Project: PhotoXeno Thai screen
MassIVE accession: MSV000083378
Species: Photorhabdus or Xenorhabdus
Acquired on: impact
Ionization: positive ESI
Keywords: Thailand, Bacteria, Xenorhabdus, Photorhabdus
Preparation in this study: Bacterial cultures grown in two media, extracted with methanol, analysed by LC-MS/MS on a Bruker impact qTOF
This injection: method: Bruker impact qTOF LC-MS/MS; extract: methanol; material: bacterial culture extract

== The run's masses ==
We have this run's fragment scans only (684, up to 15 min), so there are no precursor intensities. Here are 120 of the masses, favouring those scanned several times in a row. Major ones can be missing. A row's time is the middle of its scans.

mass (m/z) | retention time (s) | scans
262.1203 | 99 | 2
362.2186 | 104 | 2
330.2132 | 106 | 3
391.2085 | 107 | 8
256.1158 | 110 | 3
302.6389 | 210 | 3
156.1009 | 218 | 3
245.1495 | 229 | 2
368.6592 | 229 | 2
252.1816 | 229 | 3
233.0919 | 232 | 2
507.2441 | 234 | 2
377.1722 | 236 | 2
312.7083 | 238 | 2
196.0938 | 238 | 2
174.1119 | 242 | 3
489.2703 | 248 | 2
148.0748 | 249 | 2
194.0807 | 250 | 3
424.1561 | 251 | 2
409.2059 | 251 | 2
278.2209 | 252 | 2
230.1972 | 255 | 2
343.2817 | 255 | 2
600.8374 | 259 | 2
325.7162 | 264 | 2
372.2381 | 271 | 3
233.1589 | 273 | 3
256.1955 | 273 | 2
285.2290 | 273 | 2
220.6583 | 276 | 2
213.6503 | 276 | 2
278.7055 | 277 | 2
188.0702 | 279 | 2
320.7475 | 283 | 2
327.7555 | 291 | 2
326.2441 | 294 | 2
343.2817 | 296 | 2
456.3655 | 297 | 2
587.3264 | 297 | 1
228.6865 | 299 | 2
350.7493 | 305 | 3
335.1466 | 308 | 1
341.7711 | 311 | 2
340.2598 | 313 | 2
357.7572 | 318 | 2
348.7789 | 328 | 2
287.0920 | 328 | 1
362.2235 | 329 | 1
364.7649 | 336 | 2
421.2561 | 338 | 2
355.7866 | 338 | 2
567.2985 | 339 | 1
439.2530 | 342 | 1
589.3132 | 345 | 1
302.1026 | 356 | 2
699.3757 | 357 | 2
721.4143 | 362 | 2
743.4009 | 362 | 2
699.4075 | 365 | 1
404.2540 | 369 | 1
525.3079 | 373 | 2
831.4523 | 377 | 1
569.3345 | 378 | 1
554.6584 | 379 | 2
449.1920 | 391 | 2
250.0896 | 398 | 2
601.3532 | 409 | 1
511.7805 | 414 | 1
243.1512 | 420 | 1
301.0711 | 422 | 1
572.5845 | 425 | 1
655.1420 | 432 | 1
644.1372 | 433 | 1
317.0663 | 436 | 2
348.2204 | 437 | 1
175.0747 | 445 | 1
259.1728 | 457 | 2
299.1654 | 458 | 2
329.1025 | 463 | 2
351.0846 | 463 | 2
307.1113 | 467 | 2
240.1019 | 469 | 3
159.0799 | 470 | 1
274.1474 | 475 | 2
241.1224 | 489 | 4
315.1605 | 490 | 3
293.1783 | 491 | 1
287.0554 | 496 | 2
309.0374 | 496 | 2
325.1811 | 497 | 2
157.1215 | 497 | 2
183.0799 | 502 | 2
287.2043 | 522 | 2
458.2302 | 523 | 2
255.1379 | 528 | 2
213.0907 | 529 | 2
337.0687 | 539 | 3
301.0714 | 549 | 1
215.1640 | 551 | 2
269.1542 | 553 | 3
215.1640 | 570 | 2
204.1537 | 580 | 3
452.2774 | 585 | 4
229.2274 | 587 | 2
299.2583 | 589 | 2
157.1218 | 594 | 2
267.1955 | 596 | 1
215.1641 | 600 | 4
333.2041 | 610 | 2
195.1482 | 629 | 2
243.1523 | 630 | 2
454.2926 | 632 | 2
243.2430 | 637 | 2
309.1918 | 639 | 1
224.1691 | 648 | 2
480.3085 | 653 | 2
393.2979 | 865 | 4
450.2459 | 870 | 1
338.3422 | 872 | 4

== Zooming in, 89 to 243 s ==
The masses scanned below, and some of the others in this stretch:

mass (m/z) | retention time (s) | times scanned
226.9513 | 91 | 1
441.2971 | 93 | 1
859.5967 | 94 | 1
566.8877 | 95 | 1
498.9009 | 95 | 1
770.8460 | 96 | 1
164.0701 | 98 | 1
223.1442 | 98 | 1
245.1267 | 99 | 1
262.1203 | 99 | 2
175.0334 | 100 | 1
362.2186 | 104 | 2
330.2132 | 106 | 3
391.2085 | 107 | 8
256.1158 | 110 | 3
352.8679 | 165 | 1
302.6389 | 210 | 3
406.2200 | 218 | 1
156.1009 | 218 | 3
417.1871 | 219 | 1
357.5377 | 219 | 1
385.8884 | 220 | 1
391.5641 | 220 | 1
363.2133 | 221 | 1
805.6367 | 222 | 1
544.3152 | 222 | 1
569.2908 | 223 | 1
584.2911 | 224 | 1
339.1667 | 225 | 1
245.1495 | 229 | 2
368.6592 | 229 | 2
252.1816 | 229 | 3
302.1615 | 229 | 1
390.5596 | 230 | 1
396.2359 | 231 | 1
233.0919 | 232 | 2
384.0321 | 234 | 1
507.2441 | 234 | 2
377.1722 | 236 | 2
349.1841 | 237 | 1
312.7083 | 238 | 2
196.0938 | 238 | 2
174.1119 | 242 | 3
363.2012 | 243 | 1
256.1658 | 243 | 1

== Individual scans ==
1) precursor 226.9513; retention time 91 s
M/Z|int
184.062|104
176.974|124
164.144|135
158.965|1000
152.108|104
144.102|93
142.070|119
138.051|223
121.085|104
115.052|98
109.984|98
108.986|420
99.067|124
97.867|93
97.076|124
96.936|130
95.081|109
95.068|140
Unassigned.

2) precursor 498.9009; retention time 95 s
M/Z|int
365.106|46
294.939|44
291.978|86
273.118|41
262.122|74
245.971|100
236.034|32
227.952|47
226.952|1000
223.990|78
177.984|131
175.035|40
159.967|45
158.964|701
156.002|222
Likely salt cluster ion. This scan alone may not settle the call. Confidence 0.56.

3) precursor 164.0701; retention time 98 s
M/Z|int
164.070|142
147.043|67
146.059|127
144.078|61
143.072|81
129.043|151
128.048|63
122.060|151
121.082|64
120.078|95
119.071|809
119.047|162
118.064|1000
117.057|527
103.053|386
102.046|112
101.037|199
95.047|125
Ion C9H10NO2+, likely [M+H]+ of C9H9NO2; structure open. Confidence 0.91.
Peak formulas, by exact mass:
- 95.047: C6H7O+
- 101.037: C8H5+
- 103.053: C8H7+
- 118.064: C8H8N+
- 119.047: C8H7O+
- 122.060: C7H8NO+
- 128.048: C9H6N+
- 146.059: C9H8NO+
- 147.043: C9H7O2+
- 164.070: C9H10NO2+ precursor
Ranked candidates for C9H9NO2 [M+H]+:
- 3-(4-aminophenyl)prop-2-enoic acid, Nc1ccc(C=CC(=O)O)cc1 (0.15)
- 4-[(E)-2-aminoethenyl]benzoic acid, NC=Cc1ccc(C(=O)O)cc1 (0.06)
- 5-amino-1,4-dihydropentalene-2-carboxylic acid, NC1=CC2=C(C=C(C(=O)O)C2)C1 (0.04)
- 4-(1-aminoethenyl)benzoic acid, C=C(N)c1ccc(C(=O)O)cc1 (0.04)
- not listed (0.71)

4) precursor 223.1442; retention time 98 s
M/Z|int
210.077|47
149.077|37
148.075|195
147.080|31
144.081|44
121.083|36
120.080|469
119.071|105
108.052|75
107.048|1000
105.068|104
Candidate ion formulas, none certain: C12H19N2O2+, score 0.23.

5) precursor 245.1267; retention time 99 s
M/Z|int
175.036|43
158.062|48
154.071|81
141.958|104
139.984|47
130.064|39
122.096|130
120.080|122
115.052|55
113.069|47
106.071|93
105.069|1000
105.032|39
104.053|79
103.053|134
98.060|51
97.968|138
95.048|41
Ion formula probably C14H17N2O2+. Confidence 0.66.
Peak formulas, by exact mass:
- 95.048: C6H7O+
- 98.060: C5H8NO+
- 103.053: C8H7+
- 105.069: C8H9+
- 113.069: C5H9N2O+
- 115.052: C9H7+
- 120.080: C8H10N+
- 122.096: C8H12N+

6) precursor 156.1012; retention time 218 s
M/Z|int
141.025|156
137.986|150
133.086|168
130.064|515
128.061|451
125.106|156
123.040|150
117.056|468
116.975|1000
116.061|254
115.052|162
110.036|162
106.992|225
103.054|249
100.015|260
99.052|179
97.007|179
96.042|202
Ion formula probably C8H14NO2+. Some main peaks are unassigned, so the spectrum may be mixed.

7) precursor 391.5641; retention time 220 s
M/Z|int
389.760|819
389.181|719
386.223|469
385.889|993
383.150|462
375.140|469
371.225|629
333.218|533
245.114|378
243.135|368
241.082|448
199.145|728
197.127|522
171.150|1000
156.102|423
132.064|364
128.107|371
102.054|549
Small ions: 132.064 C5H10NO3+, 102.054 C4H8NO2+.

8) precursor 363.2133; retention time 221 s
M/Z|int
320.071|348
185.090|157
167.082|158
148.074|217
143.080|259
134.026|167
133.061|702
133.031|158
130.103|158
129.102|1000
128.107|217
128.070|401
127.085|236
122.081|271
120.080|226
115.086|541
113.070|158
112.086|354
Small ions: 115.086 C5H11N2O+.

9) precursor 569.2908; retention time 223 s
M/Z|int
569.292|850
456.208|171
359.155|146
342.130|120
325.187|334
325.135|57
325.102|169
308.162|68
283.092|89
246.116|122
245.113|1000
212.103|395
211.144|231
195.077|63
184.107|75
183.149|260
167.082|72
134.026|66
Ion C25H41N6O9+, likely [M+H]+ of C25H40N6O9; structure open. Confidence 0.97.
Peak formulas, by exact mass:
- 167.082: C8H11N2O2+
- 183.149: C10H19N2O+
- 184.107: C8H14N3O2+
- 211.144: C11H19N2O2+
- 212.103: C9H14N3O3+
- 325.102: C14H17N2O7+
- 342.130: C14H20N3O7+
- 569.292: C25H41N6O9+ precursor

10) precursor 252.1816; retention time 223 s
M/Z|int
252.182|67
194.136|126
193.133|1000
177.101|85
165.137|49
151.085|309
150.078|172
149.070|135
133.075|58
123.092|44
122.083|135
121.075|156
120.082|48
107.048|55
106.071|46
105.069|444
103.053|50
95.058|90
Unassigned.

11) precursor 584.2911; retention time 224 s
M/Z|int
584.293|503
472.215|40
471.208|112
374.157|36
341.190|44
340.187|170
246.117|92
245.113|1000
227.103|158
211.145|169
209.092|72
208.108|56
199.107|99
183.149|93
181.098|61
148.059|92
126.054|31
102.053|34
Ion C26H42N5O10+, likely [M+H]+ of C26H41N5O10; structure open. Confidence 0.97.
Peak formulas, by exact mass:
- 181.098: C14H13+
- 183.149: C10H19N2O+
- 199.107: C9H15N2O3+
- 209.092: C10H13N2O3+
- 584.293: C26H42N5O10+ precursor
Ranked candidates for C26H41N5O10 [M+H]+:
- CCC(C)C(N)C(=O)N1CCCC1C(=O)NC(CCC(=O)O)C(=O)N1CCCC1C(=O)NC(CCC(=O)O)C(=O)O (in silico) (0.10)
- CC(C)CC(N)C(=O)N1CCCC1C(=O)NC(CCC(=O)O)C(=O)N1CCCC1C(=O)NC(CCC(=O)O)C(=O)O (in silico) (0.04)
- not listed (0.86)

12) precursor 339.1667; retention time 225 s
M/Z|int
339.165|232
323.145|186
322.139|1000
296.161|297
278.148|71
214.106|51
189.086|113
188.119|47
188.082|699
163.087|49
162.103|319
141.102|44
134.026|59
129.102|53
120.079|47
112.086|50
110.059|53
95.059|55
Mass differences fit NH3 to 322.139, HNCO to 296.161. Candidate ion formulas, none certain: C15H23N4O5+, score 0.10.

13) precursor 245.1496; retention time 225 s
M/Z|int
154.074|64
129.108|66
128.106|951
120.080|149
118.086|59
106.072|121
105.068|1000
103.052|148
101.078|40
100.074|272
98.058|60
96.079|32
Ion C11H21N2O4+, likely [M+H]+ of C11H20N2O4; structure open. Confidence 0.79. Likely class: Carboxylic acids and derivatives.
Peak formulas, by exact mass:
- 98.058: C5H8NO+
- 100.074: C5H10NO+
- 103.052: C8H7+
- 105.068: C8H9+
- 118.086: C5H12NO2+
- 120.080: C8H10N+
- 128.106: C7H14NO+

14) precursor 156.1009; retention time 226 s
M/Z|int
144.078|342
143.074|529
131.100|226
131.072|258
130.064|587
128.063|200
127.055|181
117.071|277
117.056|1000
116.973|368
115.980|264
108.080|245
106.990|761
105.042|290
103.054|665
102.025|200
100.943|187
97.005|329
Ion formula probably C8H14NO2+. Some main peaks are unassigned, so the spectrum may be mixed.

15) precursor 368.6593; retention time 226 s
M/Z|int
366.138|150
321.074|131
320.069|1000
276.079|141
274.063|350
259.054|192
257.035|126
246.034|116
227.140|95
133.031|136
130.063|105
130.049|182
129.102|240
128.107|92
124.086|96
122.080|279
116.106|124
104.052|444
Small ions: 122.080 C4H12NO3+.

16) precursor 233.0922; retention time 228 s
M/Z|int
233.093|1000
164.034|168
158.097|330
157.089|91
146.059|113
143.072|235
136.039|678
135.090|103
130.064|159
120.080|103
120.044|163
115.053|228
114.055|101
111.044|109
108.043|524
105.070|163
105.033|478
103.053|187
Candidate ion formulas, none certain: C12H13N2O3+, score 0.65. If right, neutral C12H12N2O3, [M+H]+. Assuming C12H13N2O3+: assigned ions: 164.034 C8H6NO3+, 158.097 C11H12N+, 146.059 C9H8NO+, 136.039 C7H6NO2+, 135.090 C8H11N2+, 130.064 C9H8N+, 120.080 C8H10N+, 120.044 C7H6NO+, 115.053 C9H7+, 114.055 C5H8NO2+, 111.044 C6H7O2+, 108.043 C6H6NO+, 105.070 C8H9+, 105.033 C7H5O+, 103.053 C8H7+.

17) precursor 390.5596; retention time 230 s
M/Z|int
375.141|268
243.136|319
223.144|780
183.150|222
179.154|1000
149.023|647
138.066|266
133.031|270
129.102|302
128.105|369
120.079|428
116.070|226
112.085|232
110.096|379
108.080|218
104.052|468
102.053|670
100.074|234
Small ions: 116.070 C5H10NO2+, 102.053 C4H8NO2+.

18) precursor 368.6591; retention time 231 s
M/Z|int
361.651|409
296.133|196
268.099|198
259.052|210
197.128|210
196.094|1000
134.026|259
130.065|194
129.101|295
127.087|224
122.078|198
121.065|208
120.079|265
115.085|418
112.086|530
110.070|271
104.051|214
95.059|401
Small ions: 115.085 C5H11N2O+.

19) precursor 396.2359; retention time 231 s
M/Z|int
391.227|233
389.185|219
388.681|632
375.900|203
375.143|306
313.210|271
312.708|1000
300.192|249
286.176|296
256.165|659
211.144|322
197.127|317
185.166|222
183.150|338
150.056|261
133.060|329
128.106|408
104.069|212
Small ions: 104.069 C4H10NO2+.

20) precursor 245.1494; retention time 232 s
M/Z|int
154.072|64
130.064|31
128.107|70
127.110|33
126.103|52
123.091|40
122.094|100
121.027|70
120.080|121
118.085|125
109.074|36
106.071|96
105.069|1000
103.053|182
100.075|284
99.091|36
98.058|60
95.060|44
Ion formula probably C11H21N2O4+. This scan alone may not settle the call. Confidence 0.70.
Peak formulas, by exact mass:
- 95.060: C5H7N2+
- 98.058: C5H8NO+
- 100.075: C5H10NO+
- 103.053: C8H7+
- 105.069: C8H9+
- 118.085: C5H12NO2+
- 120.080: C8H10N+
- 121.027: C7H5O2+
- 122.094: C8H12N+
- 128.107: C7H14NO+

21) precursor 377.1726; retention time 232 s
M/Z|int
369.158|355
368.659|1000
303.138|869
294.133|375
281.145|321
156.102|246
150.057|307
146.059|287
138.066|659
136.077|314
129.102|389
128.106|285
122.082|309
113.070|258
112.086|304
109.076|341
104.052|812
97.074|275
Small ions: 109.076 C6H9N2+.

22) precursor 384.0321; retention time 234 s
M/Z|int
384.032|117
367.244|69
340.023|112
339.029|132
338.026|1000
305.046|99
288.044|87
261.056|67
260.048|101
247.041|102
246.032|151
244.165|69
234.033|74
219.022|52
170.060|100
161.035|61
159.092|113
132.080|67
Ion C14H14N3O6S2+, likely [M+H]+ of C14H13N3O6S2; structure open. Confidence 0.95.
Peak formulas, by exact mass:
- 132.080: C9H10N+
- 159.092: C10H11N2+
- 161.035: C8H5N2O2+
- 219.022: C10H7N2O2S+
- 246.032: C11H8N3O2S+
- 247.041: C13H11O3S+
- 338.026: C13H12N3O4S2+
- 384.032: C14H14N3O6S2+ precursor

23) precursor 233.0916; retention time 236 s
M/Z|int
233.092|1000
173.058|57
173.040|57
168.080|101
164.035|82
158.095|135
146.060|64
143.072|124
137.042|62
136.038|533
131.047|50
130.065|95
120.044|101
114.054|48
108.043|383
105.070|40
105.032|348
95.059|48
The ion is best explained as C12H13N2O3+.
Peak formulas, by exact mass:
- 95.059: C5H7N2+
- 105.032: C7H5O+
- 105.070: C8H9+
- 108.043: C6H6NO+
- 114.054: C5H8NO2+
- 120.044: C7H6NO+
- 130.065: C9H8N+
- 131.047: C9H7O+
- 136.038: C7H6NO2+
- 146.060: C9H8NO+
- 158.095: C11H12N+
- 164.035: C8H6NO3+
- 173.058: C11H9O2+
- 233.092: C12H13N2O3+ precursor

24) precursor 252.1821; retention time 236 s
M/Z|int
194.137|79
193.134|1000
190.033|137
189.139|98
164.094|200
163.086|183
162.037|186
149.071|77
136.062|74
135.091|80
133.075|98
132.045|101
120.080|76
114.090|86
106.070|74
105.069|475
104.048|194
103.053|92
Ion formula probably C12H22N5O+. This scan alone may not settle the call. Confidence 0.67.
Peak formulas, by exact mass:
- 103.053: C8H7+
- 104.048: C7H6N+
- 105.069: C8H9+
- 114.090: C6H12NO+
- 120.080: C8H10N+
- 132.045: C8H6NO+
- 133.075: C8H9N2+
- 135.091: C8H11N2+
- 149.071: C8H9N2O+
- 163.086: C9H11N2O+
- 193.134: C11H17N2O+
Ranked candidates for C12H21N5O [M+H]+:
- CC(C)C1C(=O)C(CCCNC(=N)N)=NC=C1N (0.13)
- CCC(C)c1ncc(CCCNC(=N)N)[nH]c1=O (in silico) (0.05)
- Arglecin, CC(C)Cc1ncc(CCCNC(=N)N)[nH]c1=O (0.04)
- not listed (0.78)

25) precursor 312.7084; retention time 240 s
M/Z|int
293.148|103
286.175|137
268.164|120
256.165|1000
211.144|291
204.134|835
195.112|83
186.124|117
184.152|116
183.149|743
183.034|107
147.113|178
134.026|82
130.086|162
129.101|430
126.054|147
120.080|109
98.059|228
Unknown.

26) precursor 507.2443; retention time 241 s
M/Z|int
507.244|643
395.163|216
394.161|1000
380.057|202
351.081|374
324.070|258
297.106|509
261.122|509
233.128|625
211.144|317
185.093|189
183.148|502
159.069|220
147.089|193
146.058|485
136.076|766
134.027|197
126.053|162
Ion C24H35N4O8+, likely [M+H]+ of C24H34N4O8; structure open. This scan alone may not settle the call. Confidence 0.91.
Peak formulas, by exact mass:
- 126.053: C6H8NO2+
- 136.076: C8H10NO+
- 146.058: C9H8NO+
- 147.089: C9H11N2+
- 183.148: C10H19N2O+
- 185.093: C8H13N2O3+
- 211.144: C11H19N2O2+
- 233.128: C13H17N2O2+
- 261.122: C14H17N2O3+
- 297.106: C13H17N2O6+
- 324.070: C14H14NO8+
- 351.081: C15H15N2O8+
- 507.244: C24H35N4O8+ precursor
Ranked candidates for C24H34N4O8 [M+H]+:
- CC(C)CC(N)C(=O)N1CCCC1C(=O)NC(Cc1ccc(O)cc1)C(=O)NC(CC(=O)O)C(=O)O (in silico) (0.07)
- CCC(C)C(N)C(=O)N1CCCC1C(=O)NC(Cc1ccc(O)cc1)C(=O)NC(CC(=O)O)C(=O)O (in silico) (0.04)
- not listed (0.89)

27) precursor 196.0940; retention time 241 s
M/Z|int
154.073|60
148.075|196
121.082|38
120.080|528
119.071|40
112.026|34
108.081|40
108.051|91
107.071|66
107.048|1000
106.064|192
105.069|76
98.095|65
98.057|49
Ion formula probably C8H15NNaO3+. This ion alone may not settle the call. Confidence 0.66.
Peak formulas, by exact mass:
- 98.057: C3H9NNaO+
- 98.095: C6H12N+
- 105.069: C8H9+
- 107.071: C4H11O3+
- 120.080: C8H10N+

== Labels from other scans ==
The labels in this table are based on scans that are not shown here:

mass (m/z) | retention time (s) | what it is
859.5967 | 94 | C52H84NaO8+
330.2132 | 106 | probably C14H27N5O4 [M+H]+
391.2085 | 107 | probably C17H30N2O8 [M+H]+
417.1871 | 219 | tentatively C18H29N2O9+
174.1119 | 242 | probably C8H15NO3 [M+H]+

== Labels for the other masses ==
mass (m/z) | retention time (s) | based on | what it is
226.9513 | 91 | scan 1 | unknown
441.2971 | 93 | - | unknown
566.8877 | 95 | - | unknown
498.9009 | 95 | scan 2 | probably a salt cluster ion
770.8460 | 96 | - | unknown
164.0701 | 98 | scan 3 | probably C9H9NO2 [M+H]+
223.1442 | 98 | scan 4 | unknown
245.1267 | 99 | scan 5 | tentatively C14H17N2O2+
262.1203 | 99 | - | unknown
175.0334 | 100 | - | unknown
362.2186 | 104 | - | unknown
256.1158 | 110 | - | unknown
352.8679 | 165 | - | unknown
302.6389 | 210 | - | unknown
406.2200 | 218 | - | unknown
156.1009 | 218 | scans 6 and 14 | tentatively C8H14NO2+ (the spectrum may be mixed)
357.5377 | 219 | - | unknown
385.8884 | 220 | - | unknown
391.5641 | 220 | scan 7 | unknown
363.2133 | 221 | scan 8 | unknown
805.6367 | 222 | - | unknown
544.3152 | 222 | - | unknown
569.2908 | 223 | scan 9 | probably C25H40N6O9 [M+H]+
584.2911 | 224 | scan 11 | probably C26H41N5O10 [M+H]+
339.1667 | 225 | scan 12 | unknown
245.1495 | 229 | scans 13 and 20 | probably C11H20N2O4 [M+H]+
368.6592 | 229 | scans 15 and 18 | unknown
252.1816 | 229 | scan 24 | tentatively C12H22N5O+
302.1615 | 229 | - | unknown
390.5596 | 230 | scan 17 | unknown
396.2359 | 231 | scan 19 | unknown
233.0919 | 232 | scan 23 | C12H13N2O3+
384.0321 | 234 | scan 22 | probably C14H13N3O6S2 [M+H]+
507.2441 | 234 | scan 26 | probably C24H34N4O8 [M+H]+
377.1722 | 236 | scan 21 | unknown
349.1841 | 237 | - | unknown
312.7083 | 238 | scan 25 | unknown
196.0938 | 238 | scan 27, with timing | probably [M+Na]+ of the molecule that gives 174.1119 (C8H15NO3)
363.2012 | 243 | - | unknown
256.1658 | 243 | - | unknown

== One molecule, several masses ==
- At 242 s, 2 masses probably come from one molecule, C8H15NO3: 174.1119 [M+H]+ and 196.0938 [M+Na]+.